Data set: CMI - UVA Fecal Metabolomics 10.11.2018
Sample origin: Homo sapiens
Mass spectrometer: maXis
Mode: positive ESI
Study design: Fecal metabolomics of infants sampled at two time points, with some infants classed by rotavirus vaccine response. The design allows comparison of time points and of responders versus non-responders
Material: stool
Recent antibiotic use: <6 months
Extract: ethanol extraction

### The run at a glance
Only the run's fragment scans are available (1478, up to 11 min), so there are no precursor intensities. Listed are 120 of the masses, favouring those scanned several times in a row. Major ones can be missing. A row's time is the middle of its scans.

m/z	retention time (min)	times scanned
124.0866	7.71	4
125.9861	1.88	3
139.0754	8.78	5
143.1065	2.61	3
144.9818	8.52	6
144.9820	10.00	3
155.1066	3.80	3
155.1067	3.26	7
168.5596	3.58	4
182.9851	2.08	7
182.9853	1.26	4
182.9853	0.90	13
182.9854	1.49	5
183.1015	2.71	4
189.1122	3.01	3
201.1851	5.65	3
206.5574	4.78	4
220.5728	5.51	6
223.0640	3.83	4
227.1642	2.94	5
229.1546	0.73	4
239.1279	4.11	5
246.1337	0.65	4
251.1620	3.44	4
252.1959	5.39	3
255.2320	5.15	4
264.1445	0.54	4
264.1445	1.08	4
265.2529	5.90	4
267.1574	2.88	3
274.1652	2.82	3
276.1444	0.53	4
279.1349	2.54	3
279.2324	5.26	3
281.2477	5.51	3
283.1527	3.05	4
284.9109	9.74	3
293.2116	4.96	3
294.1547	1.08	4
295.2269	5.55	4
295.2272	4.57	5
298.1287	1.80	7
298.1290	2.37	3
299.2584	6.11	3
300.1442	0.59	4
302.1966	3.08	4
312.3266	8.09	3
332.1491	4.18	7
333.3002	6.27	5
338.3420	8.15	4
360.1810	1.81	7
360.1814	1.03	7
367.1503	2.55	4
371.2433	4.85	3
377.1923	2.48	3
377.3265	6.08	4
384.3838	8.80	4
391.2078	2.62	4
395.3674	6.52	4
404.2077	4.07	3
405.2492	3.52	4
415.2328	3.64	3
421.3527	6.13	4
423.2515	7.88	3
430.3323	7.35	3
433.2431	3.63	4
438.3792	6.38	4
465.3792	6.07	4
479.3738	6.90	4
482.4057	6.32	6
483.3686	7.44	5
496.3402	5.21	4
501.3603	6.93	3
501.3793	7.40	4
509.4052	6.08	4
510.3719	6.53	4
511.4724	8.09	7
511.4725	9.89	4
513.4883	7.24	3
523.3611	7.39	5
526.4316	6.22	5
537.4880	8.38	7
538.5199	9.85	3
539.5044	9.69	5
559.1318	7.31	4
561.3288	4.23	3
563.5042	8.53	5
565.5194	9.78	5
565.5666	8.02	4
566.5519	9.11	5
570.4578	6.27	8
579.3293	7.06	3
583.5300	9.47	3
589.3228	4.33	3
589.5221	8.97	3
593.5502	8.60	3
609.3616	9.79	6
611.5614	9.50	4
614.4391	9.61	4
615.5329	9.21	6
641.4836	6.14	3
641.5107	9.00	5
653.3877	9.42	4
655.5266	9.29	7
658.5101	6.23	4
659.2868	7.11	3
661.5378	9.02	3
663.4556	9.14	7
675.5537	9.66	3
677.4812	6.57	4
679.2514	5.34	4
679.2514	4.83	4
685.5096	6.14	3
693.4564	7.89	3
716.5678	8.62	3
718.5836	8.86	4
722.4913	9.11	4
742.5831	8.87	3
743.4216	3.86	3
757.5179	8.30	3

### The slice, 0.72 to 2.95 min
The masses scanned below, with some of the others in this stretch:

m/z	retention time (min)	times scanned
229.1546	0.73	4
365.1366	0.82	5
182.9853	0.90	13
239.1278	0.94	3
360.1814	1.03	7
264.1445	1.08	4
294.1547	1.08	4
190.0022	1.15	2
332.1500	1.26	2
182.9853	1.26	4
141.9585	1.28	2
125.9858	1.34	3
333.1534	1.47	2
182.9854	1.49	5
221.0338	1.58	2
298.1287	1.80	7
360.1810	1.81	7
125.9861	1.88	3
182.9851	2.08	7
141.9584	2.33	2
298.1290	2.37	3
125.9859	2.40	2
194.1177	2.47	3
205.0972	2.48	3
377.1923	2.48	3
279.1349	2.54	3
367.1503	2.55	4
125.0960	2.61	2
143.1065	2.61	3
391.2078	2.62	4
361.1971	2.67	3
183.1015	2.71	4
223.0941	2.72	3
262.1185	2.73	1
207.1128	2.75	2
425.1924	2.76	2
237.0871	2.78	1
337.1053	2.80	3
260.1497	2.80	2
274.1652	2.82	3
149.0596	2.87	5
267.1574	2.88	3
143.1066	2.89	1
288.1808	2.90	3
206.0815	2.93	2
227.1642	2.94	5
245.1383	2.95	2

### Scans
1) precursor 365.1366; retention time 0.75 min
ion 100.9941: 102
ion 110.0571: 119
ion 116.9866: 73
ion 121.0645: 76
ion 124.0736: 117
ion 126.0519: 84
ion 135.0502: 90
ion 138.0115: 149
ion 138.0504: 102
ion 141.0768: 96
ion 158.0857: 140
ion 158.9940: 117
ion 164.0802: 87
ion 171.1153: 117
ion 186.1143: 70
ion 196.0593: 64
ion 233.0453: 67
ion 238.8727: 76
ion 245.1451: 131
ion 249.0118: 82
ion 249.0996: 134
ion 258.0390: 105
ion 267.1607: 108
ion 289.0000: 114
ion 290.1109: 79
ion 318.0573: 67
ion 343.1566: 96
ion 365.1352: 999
Best ion formula, uncertain: C20H22NaO5+. A better scan would help confirm this.

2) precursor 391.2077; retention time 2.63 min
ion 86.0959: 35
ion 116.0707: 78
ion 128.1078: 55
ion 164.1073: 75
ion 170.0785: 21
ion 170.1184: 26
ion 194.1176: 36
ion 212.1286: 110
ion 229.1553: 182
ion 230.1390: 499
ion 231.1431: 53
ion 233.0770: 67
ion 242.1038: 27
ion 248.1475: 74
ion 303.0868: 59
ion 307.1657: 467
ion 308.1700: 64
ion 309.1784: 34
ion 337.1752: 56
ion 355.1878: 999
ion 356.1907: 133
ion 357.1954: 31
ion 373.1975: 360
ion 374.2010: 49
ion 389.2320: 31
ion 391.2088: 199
Losses from the precursor: H2O to 373.1975, C6H10O5 to 229.1553. Peaks explained: 307.1657 C16H23N2O4+, 230.1390 C11H20NO4+. Ion C17H31N2O8+, likely [M+H]+ of C17H30N2O8; structure open. Likely class: Carboxylic acids and derivatives.
Chance of each structure for C17H30N2O8 [M+H]+: CC(C)CC(NCC(=O)C(O)C(O)C(O)CO)C(=O)N1CCCC1C(=O)O (in silico) (0.17) | CCC(C)C(NCC(=O)C(O)C(O)C(O)CO)C(=O)N1CCCC1C(=O)O (in silico) (0.03) | something else (0.80)

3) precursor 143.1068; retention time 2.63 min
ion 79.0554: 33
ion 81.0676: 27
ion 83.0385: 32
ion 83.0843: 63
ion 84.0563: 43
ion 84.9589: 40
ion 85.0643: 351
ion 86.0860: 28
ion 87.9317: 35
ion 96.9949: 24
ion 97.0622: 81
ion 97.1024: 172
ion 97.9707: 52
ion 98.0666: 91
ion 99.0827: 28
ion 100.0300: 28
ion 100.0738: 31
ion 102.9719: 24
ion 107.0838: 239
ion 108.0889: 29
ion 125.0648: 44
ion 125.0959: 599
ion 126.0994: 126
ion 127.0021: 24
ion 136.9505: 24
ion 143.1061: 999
Losses from the precursor: H2O to 125.0959, CH2O2 to 97.1024. Composition C8H15O2+; not identified further. A better scan would help confirm this.

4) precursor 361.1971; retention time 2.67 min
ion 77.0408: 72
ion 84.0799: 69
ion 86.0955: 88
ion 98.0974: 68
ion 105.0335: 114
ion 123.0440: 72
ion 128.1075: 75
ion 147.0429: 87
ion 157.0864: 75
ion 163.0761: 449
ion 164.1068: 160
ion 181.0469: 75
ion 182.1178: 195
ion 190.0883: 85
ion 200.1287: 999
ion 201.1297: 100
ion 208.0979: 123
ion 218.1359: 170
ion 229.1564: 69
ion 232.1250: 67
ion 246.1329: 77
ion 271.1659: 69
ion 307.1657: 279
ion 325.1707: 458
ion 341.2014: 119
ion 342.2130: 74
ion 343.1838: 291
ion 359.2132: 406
Losses from the precursor: 3 H2O to 307.1657. Ion C16H29N2O7+, likely [M+H]+ of C16H28N2O7; structure open. Likely class: Carboxylic acids and derivatives. A better scan would help confirm this.

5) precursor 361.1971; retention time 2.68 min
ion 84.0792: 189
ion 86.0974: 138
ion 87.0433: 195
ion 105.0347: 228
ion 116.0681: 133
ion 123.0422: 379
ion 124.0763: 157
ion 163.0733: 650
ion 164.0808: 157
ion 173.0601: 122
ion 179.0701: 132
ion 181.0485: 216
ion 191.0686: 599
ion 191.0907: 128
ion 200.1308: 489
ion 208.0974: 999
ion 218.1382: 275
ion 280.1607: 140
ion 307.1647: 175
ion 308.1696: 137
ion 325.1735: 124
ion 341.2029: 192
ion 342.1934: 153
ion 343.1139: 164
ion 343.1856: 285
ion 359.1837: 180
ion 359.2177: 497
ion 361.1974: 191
Losses from the precursor: H2O to 343.1856, 3 H2O to 307.1647. Best ion formula, uncertain: C16H29N2O7+. A better scan would help confirm this.

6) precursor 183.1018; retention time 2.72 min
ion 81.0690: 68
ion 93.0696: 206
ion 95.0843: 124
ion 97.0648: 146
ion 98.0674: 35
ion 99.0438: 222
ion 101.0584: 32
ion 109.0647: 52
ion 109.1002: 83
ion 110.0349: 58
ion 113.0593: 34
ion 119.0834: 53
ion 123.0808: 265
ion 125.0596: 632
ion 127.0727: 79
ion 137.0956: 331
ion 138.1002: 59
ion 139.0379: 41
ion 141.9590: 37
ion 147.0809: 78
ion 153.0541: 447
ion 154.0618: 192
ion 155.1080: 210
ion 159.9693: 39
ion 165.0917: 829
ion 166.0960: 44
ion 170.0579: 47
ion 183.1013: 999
Losses from the precursor: H2O to 165.0917, CH2O2 to 137.0956, C2H4O2 to 123.0808, C2H2O3 to 109.1002. Fragments: 165.0917 C10H13O2+, 153.0541 C8H9O3+, 137.0956 C9H13O+, 125.0596 C7H9O2+, 123.0808 C8H11O+, 99.0438 C5H7O2+. Ion C10H15O3+, likely [M+H]+ of C10H14O3; structure open.

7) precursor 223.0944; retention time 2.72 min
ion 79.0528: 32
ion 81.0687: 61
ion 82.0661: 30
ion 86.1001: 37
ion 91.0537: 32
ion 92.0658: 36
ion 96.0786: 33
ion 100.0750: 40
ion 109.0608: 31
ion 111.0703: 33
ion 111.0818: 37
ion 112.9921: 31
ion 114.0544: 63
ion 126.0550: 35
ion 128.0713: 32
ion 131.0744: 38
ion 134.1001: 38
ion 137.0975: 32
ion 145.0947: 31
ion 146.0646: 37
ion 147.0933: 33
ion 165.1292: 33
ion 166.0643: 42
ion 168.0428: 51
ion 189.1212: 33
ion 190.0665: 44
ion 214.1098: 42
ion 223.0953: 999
Best ion formula, uncertain: C10H16NaO4+. A better scan would help confirm this.

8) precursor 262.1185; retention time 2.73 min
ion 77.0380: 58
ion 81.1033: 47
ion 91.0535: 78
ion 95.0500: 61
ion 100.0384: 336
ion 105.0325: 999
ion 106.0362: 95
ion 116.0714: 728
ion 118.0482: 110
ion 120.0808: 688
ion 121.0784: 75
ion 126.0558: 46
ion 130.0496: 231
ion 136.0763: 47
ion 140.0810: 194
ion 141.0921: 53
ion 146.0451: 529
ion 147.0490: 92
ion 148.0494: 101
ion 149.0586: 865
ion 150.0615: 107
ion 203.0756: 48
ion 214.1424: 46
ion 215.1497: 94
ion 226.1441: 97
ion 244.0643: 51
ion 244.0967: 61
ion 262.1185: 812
Peaks explained: 120.0808 C8H10N+, 116.0714 C5H10NO2+, 105.0325 C7H5O+. Ion C13H16N3O3+, likely [M+H]+ of C13H15N3O3; structure open.

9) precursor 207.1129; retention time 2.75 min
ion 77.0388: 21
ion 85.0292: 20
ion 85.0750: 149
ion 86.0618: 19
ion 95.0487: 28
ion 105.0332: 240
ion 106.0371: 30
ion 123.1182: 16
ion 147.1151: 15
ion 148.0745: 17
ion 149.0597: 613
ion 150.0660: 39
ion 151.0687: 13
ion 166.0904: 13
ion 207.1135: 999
Ion C11H15N2O2+, likely [M+H]+ of C11H14N2O2; structure open. A better scan would help confirm this.

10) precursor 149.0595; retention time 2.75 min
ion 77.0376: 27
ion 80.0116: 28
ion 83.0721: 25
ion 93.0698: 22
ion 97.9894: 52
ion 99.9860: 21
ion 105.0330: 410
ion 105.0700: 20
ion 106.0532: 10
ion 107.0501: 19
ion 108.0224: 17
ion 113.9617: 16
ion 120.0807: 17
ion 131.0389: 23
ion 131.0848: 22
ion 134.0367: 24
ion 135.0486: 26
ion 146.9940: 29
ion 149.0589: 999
Assigned ions: 105.0700 C8H9+, 105.0330 C7H5O+, 93.0698 C7H9+, 77.0376 C6H5+. Ion C9H9O2+, likely [M+H]+ of C9H8O2; structure open.
Chance of each structure for C9H8O2 [M+H]+: Vinyl benzoate, C=COC(=O)c1ccccc1 (0.08) | Cinnamic acid, O=C(O)C=Cc1ccccc1 (0.05) | something else (0.87)

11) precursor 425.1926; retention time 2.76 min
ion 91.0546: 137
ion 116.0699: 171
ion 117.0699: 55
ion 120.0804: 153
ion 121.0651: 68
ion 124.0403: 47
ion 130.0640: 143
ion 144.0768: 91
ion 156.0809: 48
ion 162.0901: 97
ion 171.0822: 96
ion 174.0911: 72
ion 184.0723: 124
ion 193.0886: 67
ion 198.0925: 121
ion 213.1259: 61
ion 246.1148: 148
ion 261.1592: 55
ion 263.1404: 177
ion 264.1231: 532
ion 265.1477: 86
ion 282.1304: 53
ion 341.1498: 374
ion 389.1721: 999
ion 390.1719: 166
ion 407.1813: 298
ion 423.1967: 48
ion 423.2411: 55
Losses from the precursor: H2O to 407.1813, 2 H2O to 389.1721, C6H10O5 to 263.1404. Ion C20H29N2O8+, likely [M+H]+ of C20H28N2O8; structure open. Likely class: Carboxylic acids and derivatives.
Chance of each structure for C20H28N2O8 [M+H]+: O=C(CNC(Cc1ccccc1)C(=O)N1CCCC1C(=O)O)C(O)C(O)C(O)CO (in silico) (0.19) | O=C(O)C1CCCN1C(=O)C(Cc1ccccc1)NCC1(O)OC(CO)C(O)C1O (in silico) (0.04) | something else (0.77)

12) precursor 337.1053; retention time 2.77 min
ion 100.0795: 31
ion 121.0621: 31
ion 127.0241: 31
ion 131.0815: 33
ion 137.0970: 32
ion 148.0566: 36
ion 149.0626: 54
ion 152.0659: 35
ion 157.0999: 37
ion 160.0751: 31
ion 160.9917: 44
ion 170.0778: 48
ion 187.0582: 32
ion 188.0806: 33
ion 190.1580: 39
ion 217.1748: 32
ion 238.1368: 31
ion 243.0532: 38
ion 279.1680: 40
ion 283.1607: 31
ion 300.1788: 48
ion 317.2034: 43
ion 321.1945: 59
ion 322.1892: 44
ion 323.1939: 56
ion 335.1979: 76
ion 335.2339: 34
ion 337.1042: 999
Best ion formula, uncertain: C18H18NaO5+. This ion alone may not settle the call.

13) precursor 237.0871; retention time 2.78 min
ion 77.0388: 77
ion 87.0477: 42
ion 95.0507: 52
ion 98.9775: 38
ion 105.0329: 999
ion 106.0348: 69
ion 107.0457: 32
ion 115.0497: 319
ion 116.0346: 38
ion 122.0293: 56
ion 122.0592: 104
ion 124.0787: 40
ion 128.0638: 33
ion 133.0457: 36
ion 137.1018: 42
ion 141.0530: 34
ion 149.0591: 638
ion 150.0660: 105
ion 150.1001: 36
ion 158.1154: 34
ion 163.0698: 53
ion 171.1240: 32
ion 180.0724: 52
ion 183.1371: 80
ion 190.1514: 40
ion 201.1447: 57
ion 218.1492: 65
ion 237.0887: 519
Tentative formulas, best first: C11H13N2O4+ 0.70. If right, neutral C11H12N2O4, [M+H]+. Assuming C11H13N2O4+: fragment formulas: 149.0591 C9H9O2+, 122.0592 C7H8NO+, 115.0497 C4H7N2O2+, 105.0329 C7H5O+. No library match.

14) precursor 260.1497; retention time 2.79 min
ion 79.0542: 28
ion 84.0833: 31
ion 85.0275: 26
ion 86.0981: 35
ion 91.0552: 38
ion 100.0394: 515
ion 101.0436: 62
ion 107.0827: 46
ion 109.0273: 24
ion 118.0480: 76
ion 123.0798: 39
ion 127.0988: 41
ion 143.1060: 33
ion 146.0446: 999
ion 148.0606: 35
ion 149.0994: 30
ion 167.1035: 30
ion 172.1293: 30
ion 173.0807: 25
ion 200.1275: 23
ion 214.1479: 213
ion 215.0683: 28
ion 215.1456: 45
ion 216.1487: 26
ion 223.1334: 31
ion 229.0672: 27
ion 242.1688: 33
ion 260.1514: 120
Composition C12H22NO5+; not identified further. A better scan would help confirm this.

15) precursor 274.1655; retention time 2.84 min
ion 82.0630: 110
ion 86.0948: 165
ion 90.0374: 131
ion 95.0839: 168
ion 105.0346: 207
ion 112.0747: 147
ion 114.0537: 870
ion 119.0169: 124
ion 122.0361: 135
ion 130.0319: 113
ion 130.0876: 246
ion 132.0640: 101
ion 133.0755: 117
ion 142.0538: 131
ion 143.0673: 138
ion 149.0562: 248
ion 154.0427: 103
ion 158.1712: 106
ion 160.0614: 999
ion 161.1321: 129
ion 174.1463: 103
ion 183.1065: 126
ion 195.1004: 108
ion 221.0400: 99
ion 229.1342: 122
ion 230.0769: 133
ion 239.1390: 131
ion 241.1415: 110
Best ion formula, uncertain: C13H24NO5+. A better scan would help confirm this.

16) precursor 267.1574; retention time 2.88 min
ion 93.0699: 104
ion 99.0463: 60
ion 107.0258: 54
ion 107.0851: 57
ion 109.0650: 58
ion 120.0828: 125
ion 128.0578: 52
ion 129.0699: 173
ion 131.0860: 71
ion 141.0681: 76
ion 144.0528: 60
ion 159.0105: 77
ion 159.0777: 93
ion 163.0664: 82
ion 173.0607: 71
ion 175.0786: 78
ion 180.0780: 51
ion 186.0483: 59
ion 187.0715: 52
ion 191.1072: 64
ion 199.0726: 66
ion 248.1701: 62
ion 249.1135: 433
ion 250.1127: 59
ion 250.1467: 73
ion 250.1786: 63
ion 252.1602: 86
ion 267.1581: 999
Low-mass fragments fit 109.0650 C7H9O+, 107.0851 C8H11+, 93.0699 C7H9+. No formula scored well. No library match.

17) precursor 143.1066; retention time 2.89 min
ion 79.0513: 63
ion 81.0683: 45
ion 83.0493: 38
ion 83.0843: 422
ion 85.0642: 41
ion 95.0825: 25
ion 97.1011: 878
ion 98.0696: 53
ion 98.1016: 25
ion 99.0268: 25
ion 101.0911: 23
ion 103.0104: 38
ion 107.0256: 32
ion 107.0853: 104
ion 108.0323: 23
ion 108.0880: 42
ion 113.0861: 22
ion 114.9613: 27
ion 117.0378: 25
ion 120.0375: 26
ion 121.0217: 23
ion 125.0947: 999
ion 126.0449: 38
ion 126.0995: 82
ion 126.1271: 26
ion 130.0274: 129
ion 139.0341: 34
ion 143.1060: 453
Losses from the precursor: 2 H2O to 107.0853, CH2O2 to 97.1011, C2H4O2 to 83.0843. Composition C8H15O2+; not identified further. A better scan would help confirm this.

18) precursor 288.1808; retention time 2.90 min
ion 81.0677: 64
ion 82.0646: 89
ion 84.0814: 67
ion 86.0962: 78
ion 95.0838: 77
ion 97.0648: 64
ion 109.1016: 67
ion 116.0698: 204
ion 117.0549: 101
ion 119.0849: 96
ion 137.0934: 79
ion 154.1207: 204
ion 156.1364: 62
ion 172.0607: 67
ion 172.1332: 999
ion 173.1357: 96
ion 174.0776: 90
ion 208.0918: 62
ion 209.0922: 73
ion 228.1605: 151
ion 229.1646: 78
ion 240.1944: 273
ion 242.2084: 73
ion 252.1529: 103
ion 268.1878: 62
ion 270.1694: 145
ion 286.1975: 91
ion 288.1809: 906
Losses from the precursor: H2O to 270.1694, C2H4O2 to 228.1605. Assigned product ions: 270.1694 C14H24NO4+, 172.1332 C9H18NO2+, 116.0698 C5H10NO2+. Ion C14H26NO5+, likely [M+H]+ of C14H25NO5; structure open.
Chance of each structure for C14H25NO5 [M+H]+: CC(C)CC(NC(=O)OC(C)(C)CO)C(=O)C1(C)CO1 (in silico) (0.05) | diethyl 2-acetamido-2-pentylpropanedioate, CCCCCC(NC(C)=O)(C(=O)OCC)C(=O)OCC (0.05) | something else (0.90)

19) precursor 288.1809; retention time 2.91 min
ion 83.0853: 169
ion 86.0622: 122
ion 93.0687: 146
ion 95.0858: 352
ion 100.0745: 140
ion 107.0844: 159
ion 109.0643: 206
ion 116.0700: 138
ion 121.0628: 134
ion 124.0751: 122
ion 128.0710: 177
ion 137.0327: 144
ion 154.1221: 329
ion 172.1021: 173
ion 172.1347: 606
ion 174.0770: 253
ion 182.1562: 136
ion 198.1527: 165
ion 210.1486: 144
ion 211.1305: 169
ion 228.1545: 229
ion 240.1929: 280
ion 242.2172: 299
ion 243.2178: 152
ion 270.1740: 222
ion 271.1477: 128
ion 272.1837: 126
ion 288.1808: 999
Fragment formulas: 154.1221 C9H16NO+, 128.0710 C6H10NO2+, 109.0643 C7H9O+, 95.0858 C7H11+. Ion C14H26NO5+, likely [M+H]+ of C14H25NO5; structure open.

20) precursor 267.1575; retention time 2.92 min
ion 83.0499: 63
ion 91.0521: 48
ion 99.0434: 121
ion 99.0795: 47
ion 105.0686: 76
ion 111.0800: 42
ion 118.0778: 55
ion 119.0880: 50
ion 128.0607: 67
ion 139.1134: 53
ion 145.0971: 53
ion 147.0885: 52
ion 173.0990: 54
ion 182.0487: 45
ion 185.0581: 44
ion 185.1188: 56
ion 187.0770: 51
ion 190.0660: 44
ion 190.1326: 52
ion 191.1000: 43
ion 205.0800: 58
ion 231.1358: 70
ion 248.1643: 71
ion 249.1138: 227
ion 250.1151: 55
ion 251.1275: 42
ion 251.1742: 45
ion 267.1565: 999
Losses from the precursor: 2 H2O to 231.1358. Low-mass fragments fit 145.0971 C6H13N2O2+, 111.0800 C7H11O+. No formula scored well. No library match.

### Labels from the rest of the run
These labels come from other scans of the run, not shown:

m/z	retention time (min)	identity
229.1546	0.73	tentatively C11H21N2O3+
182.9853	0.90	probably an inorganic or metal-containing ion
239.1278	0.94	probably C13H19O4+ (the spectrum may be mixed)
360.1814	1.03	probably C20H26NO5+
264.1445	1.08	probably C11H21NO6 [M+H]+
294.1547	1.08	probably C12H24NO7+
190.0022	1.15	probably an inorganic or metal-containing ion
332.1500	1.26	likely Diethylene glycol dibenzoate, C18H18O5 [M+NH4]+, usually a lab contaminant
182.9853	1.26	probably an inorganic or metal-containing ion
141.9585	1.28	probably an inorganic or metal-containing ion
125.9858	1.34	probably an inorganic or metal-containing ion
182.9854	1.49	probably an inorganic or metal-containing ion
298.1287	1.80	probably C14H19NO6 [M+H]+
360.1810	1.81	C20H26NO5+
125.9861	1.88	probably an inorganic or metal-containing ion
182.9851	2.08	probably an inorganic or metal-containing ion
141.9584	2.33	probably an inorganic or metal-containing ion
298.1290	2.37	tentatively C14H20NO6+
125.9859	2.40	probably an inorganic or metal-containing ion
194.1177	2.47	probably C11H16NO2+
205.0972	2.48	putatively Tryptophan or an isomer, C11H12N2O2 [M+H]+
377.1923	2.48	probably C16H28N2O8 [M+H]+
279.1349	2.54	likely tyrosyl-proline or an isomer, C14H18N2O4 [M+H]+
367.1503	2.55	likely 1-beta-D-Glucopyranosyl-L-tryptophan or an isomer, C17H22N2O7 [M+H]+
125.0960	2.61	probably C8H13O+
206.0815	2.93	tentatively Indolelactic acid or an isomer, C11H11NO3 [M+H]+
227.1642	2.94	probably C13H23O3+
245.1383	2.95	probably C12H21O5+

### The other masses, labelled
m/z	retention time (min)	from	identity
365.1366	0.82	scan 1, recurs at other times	tentatively C20H22NaO5+ (perhaps background, or a peak's tail)
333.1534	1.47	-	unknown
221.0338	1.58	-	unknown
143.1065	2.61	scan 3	probably C8H15O2+
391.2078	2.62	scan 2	probably C17H30N2O8 [M+H]+
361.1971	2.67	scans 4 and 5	probably C16H28N2O7 [M+H]+
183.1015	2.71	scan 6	probably C10H14O3 [M+H]+
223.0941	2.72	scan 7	tentatively C10H16NaO4+
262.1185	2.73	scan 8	probably C13H15N3O3 [M+H]+
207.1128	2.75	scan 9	probably C11H14N2O2 [M+H]+
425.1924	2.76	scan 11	probably C20H28N2O8 [M+H]+
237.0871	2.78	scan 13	unknown
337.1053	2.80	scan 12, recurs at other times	tentatively C18H18NaO5+ (perhaps background, or a peak's tail)
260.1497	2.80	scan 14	probably C12H22NO5+
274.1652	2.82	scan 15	tentatively C13H24NO5+
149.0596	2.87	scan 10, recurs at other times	probably C9H8O2 [M+H]+ (perhaps background, or a peak's tail)
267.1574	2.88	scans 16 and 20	unknown
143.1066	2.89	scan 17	probably C8H15O2+
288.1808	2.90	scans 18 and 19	probably C14H25NO5 [M+H]+